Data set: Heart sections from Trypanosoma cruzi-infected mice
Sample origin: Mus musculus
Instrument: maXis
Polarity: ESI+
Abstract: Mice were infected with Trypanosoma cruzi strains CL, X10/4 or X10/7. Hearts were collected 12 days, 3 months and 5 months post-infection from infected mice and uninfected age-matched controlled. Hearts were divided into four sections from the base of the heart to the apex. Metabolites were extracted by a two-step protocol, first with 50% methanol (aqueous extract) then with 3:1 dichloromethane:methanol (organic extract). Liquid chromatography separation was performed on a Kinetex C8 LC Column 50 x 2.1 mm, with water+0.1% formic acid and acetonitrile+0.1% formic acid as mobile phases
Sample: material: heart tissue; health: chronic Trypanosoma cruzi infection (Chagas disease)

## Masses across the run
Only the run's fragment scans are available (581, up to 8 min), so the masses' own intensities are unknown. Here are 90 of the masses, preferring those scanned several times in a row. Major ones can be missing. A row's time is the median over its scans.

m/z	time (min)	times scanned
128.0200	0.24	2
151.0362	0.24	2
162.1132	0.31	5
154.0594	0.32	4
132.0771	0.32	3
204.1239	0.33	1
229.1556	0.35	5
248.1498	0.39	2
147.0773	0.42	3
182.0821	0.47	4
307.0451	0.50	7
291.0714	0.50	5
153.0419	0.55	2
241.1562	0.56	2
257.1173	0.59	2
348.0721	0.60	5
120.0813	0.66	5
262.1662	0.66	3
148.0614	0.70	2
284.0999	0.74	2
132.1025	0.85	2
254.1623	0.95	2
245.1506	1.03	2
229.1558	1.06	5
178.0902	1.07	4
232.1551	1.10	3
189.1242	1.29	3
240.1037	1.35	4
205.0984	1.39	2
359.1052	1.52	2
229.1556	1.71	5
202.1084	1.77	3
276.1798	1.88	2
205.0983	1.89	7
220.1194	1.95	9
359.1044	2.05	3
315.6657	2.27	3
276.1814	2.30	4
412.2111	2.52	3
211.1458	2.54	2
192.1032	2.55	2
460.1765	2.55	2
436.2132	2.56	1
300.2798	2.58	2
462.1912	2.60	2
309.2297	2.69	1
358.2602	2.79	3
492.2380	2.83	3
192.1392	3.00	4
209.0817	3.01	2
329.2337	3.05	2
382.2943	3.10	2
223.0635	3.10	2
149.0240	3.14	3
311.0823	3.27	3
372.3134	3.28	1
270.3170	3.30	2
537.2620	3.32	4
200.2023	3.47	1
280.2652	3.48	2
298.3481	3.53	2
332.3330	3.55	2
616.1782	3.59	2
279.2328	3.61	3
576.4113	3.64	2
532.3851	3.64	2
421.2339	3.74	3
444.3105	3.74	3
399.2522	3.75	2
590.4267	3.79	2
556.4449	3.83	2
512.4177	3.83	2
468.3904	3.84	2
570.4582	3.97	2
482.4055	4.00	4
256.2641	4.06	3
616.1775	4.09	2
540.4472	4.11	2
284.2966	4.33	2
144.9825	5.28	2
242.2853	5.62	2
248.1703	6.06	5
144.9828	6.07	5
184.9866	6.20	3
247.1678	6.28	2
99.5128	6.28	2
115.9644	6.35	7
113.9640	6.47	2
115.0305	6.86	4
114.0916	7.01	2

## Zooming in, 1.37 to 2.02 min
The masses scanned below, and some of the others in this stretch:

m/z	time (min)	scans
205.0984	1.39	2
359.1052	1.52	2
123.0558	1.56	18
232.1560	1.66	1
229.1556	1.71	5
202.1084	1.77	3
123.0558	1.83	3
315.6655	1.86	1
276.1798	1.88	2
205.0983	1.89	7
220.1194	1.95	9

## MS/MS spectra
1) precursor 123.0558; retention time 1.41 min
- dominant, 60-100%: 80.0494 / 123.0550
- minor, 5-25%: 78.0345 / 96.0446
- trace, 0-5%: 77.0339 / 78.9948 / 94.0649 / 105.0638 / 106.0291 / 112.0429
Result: [M+H]+ of C6H6N2O, probably Nicotinamide, NC(=O)c1cccnc1. (p = 0.89). Class: Pyridines and derivatives.
Chance of each structure for C6H6N2O [M+H]+:
0.89 Nicotinamide, NC(=O)c1cccnc1
0.11 none of these
Fragment ions:
78.0345 = C5H4N+ loss of CH3NO
80.0494 = C5H6N+ loss of HNCO
96.0446 = C5H6NO+ loss of HCN
123.0550 = C6H7N2O+ (precursor)

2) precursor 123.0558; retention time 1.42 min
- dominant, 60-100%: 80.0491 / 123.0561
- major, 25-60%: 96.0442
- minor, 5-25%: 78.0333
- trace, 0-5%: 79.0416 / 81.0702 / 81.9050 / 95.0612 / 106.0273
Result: Nicotinamide, C6H6N2O, [M+H]+, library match (level 2). SMILES NC(=O)c1cccnc1 Ambiguous: Isonicotinamide (NC(=O)c1ccncc1) fits too.
Fragment ions:
78.0333 = C5H4N+ loss of CH3NO
80.0491 = C5H6N+ loss of HNCO
96.0442 = C5H6NO+ loss of HCN
106.0273 = C6H4NO+ loss of NH3
123.0561 = C6H7N2O+ (precursor)

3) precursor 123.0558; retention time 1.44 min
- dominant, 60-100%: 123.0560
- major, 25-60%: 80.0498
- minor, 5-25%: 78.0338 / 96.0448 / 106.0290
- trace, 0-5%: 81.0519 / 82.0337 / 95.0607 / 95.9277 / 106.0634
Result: [M+H]+ of C6H6N2O, probably Nicotinamide, NC(=O)c1cccnc1. (p = 0.90). Class: Pyridines and derivatives.
Chance of each structure for C6H6N2O [M+H]+:
0.90 Nicotinamide, NC(=O)c1cccnc1
0.10 none of these
Fragment ions:
78.0338 = C5H4N+ loss of CH3NO
80.0498 = C5H6N+ loss of HNCO
96.0448 = C5H6NO+ loss of HCN
106.0290 = C6H4NO+ loss of NH3
123.0560 = C6H7N2O+ (precursor)

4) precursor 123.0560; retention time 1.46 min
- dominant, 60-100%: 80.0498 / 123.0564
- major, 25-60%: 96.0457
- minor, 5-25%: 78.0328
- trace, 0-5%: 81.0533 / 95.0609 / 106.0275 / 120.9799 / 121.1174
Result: [M+H]+ of C6H6N2O, probably Nicotinamide, NC(=O)c1cccnc1. (p = 0.90). Class: Pyridines and derivatives.
Chance of each structure for C6H6N2O [M+H]+:
0.90 Nicotinamide, NC(=O)c1cccnc1
0.10 none of these
Fragment ions:
78.0328 = C5H4N+ loss of CH3NO
80.0498 = C5H6N+ loss of HNCO
96.0457 = C5H6NO+ loss of HCN
123.0564 = C6H7N2O+ (precursor)

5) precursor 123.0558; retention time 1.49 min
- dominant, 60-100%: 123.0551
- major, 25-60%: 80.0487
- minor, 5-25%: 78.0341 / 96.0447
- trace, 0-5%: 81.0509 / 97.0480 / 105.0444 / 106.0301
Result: C6H6N2O, seen as [M+H]+; assigned to Nicotinamide, NC(=O)c1cccnc1. (p = 0.91). Class: Pyridines and derivatives.
Chance of each structure for C6H6N2O [M+H]+:
0.91 Nicotinamide, NC(=O)c1cccnc1
0.09 none of these
Fragment ions:
78.0341 = C5H4N+ loss of CH3NO
80.0487 = C5H6N+ loss of HNCO
96.0447 = C5H6NO+ loss of HCN
105.0444 = C6H5N2+ loss of H2O
106.0301 = C6H4NO+ loss of NH3
123.0551 = C6H7N2O+ (precursor)

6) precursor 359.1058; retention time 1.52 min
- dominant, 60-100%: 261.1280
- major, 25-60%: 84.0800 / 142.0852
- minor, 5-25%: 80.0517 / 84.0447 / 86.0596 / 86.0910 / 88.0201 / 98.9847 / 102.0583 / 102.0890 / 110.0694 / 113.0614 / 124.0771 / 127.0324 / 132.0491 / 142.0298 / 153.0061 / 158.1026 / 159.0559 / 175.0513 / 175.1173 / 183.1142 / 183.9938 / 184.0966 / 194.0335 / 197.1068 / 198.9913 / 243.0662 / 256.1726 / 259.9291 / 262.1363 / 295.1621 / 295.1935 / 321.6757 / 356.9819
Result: Likely formula C11H23N2O7PS ([M+H]+, ion C11H24N2O7PS+). (p = 0.88).
Chance of each structure for C11H23N2O7PS [M+H]+:
0.46 Phosphopantetheine, CC(C)(COP(=O)(O)O)C(O)C(=O)NCCC(=O)NCCS
0.04 4'-Phosphopantetheine, CC(C)(COO[PH](=O)O)C(O)C(=O)NCCC(=O)NCCS
0.04 CC(C)(CO)C(OP(=O)(O)O)C(=O)NCCC(=O)NCCS
0.46 none of these
Fragment ions:
84.0447 = C4H6NO+
84.0800 = C5H10N+
86.0596 = C4H8NO+
88.0201 = C3H6NS+
98.9847 = H4O4P+
113.0614 = C6H9O2+
124.0771 = C7H10NO+
132.0491 = C5H10NOS+
142.0852 = C7H12NO2+
153.0061 = C2H6N2O4P+
184.0966 = C9H14NO3+
197.1068 = C6H18N2O3P+
261.1280 = C11H21N2O3S+ loss of H3PO4

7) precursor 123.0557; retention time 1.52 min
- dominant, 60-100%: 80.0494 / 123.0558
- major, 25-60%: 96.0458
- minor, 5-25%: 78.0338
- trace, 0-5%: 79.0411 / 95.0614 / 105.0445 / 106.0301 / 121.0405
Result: [M+H]+ of Nicotinamide (C6H6N2O); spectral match. c1cncc(C(N)=O)c1 Alternative with the same formula: Isonicotinamide (NC(=O)c1ccncc1). Class: Pyridines and derivatives.
Fragment ions:
78.0338 = C5H4N+ loss of CH3NO
80.0494 = C5H6N+ loss of HNCO
96.0458 = C5H6NO+ loss of HCN
106.0301 = C6H4NO+ loss of NH3
123.0558 = C6H7N2O+ (precursor)

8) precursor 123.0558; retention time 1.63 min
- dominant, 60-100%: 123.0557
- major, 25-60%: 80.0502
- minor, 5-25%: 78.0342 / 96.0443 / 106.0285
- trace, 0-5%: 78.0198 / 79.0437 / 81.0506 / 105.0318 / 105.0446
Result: C6H6N2O, seen as [M+H]+; assigned to Nicotinamide, NC(=O)c1cccnc1. (p = 0.90).
Chance of each structure for C6H6N2O [M+H]+:
0.90 Nicotinamide, NC(=O)c1cccnc1
0.10 none of these
Fragment ions:
78.0342 = C5H4N+ loss of CH3NO
80.0502 = C5H6N+ loss of HNCO
96.0443 = C5H6NO+ loss of HCN
105.0446 = C6H5N2+ loss of H2O
106.0285 = C6H4NO+ loss of NH3
123.0557 = C6H7N2O+ (precursor)

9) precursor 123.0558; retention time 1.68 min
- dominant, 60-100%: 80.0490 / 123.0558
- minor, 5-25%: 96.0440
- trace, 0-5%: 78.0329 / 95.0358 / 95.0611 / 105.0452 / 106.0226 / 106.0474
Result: Nicotinamide, C6H6N2O, [M+H]+, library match (level 2). SMILES NC(=O)c1cccnc1 Alternative with the same formula: Isonicotinamide (NC(=O)c1ccncc1). Belongs to Organoheterocyclic compounds / Pyridines and derivatives.
Fragment ions:
78.0329 = C5H4N+ loss of CH3NO
80.0490 = C5H6N+ loss of HNCO
96.0440 = C5H6NO+ loss of HCN
123.0558 = C6H7N2O+ (precursor)

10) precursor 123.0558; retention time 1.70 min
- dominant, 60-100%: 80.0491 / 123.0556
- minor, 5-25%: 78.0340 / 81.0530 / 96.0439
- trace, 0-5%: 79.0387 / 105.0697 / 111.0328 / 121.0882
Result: C6H6N2O, seen as [M+H]+; assigned to Nicotinamide, NC(=O)c1cccnc1. (p = 0.91). Class: Pyridines and derivatives.
Chance of each structure for C6H6N2O [M+H]+:
0.91 Nicotinamide, NC(=O)c1cccnc1
0.09 none of these
Fragment ions:
78.0340 = C5H4N+ loss of CH3NO
80.0491 = C5H6N+ loss of HNCO
96.0439 = C5H6NO+ loss of HCN
123.0556 = C6H7N2O+ (precursor)

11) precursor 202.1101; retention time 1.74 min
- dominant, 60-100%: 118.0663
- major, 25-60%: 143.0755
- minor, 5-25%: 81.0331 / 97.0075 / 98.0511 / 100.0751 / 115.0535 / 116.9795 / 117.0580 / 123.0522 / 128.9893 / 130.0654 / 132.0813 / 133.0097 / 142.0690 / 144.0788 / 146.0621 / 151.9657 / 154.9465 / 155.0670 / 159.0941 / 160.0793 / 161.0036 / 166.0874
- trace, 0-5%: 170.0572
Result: Fragments with one fitting formula: 132.0813 C9H10N+, 130.0654 C9H8N+. No confident formula. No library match.

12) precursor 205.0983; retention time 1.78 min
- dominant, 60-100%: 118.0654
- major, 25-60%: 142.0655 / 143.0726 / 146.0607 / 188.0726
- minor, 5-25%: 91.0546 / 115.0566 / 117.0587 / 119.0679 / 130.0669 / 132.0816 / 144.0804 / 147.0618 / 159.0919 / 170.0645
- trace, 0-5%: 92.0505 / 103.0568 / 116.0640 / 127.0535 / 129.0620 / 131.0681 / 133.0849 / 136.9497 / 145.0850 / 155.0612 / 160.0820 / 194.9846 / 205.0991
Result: Ion formula C11H13N2O2+; adduct and structure open. (p = 0.92). Class: Indoles and derivatives.
Chance of each structure for C11H12N2O2 [M+H]+:
0.23 Tryptophan, NC(Cc1c[nH]c2ccccc12)C(=O)O
0.77 none of these
Fragment ions:
91.0546 = C7H7+
118.0654 = C8H8N+ loss of C3H5NO2
130.0669 = C9H8N+ loss of C2H5NO2
132.0816 = C9H10N+ loss of C2H3NO2
142.0655 = C10H8N+ loss of CH5NO2
144.0804 = C10H10N+ loss of CH3NO2
146.0607 = C9H8NO+ loss of C2H5NO
159.0919 = C10H11N2+ loss of CH2O2
188.0726 = C11H10NO2+ loss of NH3
205.0991 = C11H13N2O2+ (precursor)

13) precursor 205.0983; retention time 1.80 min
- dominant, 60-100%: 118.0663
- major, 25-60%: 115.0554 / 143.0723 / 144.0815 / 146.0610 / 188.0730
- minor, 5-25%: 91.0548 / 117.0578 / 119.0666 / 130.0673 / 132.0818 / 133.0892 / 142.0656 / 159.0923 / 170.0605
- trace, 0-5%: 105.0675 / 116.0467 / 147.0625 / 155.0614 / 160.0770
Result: [M+H]+ of Tryptophan (C11H12N2O2); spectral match. c12ccccc1[nH]cc2CC(N)C(=O)O. Belongs to Organoheterocyclic compounds / Indoles and derivatives.
Fragment ions:
91.0548 = C7H7+
115.0554 = C9H7+ loss of C2H6N2O2
118.0663 = C8H8N+ (*c1c[nH]c2ccccc12)
132.0818 = C9H10N+ (*Cc1c[nH]c2ccccc12)
142.0656 = C10H8N+ loss of CH5NO2
144.0815 = C10H10N+ loss of CH3NO2
146.0610 = C9H8NO+ loss of C2H5NO
159.0923 = C10H11N2+ tryptophan immonium
170.0605 = C11H8NO+ loss of H2O + NH3

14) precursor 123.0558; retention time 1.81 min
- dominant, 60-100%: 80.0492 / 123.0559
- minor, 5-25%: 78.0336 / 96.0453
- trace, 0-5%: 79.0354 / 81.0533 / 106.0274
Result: C6H6N2O, seen as [M+H]+; assigned to Nicotinamide, NC(=O)c1cccnc1. (p = 0.91).
Chance of each structure for C6H6N2O [M+H]+:
0.91 Nicotinamide, NC(=O)c1cccnc1
0.09 none of these
Fragment ions:
78.0336 = C5H4N+ loss of CH3NO
80.0492 = C5H6N+ loss of HNCO
96.0453 = C5H6NO+ loss of HCN
106.0274 = C6H4NO+ loss of NH3
123.0559 = C6H7N2O+ (precursor)

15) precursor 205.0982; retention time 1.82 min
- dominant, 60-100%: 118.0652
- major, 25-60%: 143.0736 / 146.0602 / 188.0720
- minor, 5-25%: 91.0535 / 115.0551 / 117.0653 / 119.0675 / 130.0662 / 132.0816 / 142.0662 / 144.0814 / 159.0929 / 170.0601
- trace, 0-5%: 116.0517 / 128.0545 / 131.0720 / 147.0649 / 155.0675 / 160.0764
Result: Ion formula C11H13N2O2+; adduct and structure open. (p = 0.92).
Chance of each structure for C11H12N2O2 [M+H]+:
0.23 Tryptophan, NC(Cc1c[nH]c2ccccc12)C(=O)O
0.77 none of these
Fragment ions:
91.0535 = C7H7+
115.0551 = C9H7+ loss of C2H6N2O2
117.0653 = C4H9N2O2+ loss of C7H4
118.0652 = C8H8N+ loss of C3H5NO2
130.0662 = C9H8N+ loss of C2H5NO2
132.0816 = C9H10N+ loss of C2H3NO2
142.0662 = C10H8N+ loss of CH5NO2
144.0814 = C10H10N+ loss of CH3NO2
146.0602 = C9H8NO+ loss of C2H5NO
159.0929 = C10H11N2+ loss of CH2O2
170.0601 = C11H8NO+ loss of H2O + NH3
188.0720 = C11H10NO2+ loss of NH3

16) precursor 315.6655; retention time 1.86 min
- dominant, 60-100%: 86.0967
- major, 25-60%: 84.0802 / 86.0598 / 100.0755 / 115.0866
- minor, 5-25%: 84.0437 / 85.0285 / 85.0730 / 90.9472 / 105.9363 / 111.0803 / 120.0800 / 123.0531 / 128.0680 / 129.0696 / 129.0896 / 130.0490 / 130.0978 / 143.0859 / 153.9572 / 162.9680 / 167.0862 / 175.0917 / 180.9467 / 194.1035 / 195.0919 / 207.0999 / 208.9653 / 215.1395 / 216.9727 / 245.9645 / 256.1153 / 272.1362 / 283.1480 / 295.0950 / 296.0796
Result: Fragments with one fitting formula: 115.0866 C5H11N2O+, 86.0967 C5H12N+, 86.0598 C4H8NO+, 84.0802 C5H10N+. No confident formula. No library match.

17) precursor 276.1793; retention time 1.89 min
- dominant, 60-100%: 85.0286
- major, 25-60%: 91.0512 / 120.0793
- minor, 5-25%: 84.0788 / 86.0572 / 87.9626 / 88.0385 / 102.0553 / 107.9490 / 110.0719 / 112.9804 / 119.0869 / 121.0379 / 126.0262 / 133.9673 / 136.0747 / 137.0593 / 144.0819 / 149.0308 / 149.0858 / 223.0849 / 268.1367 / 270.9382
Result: Ion formula probably C13H26NO5+. This scan alone may not settle the call. (p = 0.73).
Fragment ions:
85.0286 = C4H5O2+
88.0385 = C3H6NO2+
102.0553 = C4H8NO2+
119.0869 = C9H11+
120.0793 = C8H10N+
136.0747 = C8H10NO+
137.0593 = C8H9O2+
144.0819 = C10H10N+

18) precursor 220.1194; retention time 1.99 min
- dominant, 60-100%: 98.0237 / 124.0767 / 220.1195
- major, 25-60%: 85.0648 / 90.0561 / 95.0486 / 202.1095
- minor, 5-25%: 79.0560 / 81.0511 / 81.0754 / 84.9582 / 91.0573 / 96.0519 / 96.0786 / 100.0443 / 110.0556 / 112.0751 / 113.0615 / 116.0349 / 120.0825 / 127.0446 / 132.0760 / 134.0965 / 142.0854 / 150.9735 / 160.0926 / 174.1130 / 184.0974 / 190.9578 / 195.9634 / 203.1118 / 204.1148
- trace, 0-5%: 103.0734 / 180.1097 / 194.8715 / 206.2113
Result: [M+H]+ of C9H17NO5, probably pantothenic acid, CC(C)(CO)C(O)C(=O)NCCC(=O)O. (p = 0.90). Class: Organooxygen compounds.
Chance of each structure for C9H17NO5 [M+H]+:
0.90 pantothenic acid, CC(C)(CO)C(O)C(=O)NCCC(=O)O
0.10 none of these
Fragment ions:
85.0648 = C5H9O+
90.0561 = C3H8NO2+
95.0486 = C6H7O+
98.0237 = C4H4NO2+
112.0751 = C6H10NO+
116.0349 = C4H6NO3+ (*C(=O)NCCC(=O)O)
120.0825 = C8H10N+
124.0767 = C7H10NO+
142.0854 = C7H12NO2+ loss of C2H6O3
174.1130 = C8H16NO3+ loss of CH2O2
184.0974 = C9H14NO3+ loss of 2 H2O
202.1095 = C9H16NO4+ loss of H2O
220.1195 = C9H18NO5+ (precursor)

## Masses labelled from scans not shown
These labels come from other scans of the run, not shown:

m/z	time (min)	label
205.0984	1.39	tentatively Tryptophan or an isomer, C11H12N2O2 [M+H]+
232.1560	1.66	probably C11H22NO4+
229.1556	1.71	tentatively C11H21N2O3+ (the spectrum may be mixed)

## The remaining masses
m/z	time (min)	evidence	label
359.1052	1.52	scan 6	probably C11H23N2O7PS [M+H]+
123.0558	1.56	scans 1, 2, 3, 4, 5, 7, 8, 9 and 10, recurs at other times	likely Nicotinamide, C6H6N2O [M+H]+ (perhaps background, or a peak's tail)
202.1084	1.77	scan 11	unassigned
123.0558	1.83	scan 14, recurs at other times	Nicotinamide, C6H6N2O [M+H]+ (perhaps background, or a peak's tail)
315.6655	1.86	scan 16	unassigned
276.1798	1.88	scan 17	tentatively C13H26NO5+
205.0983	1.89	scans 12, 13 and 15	putatively Tryptophan, C11H12N2O2 [M+H]+
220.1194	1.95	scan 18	likely pantothenic acid, C9H17NO5 [M+H]+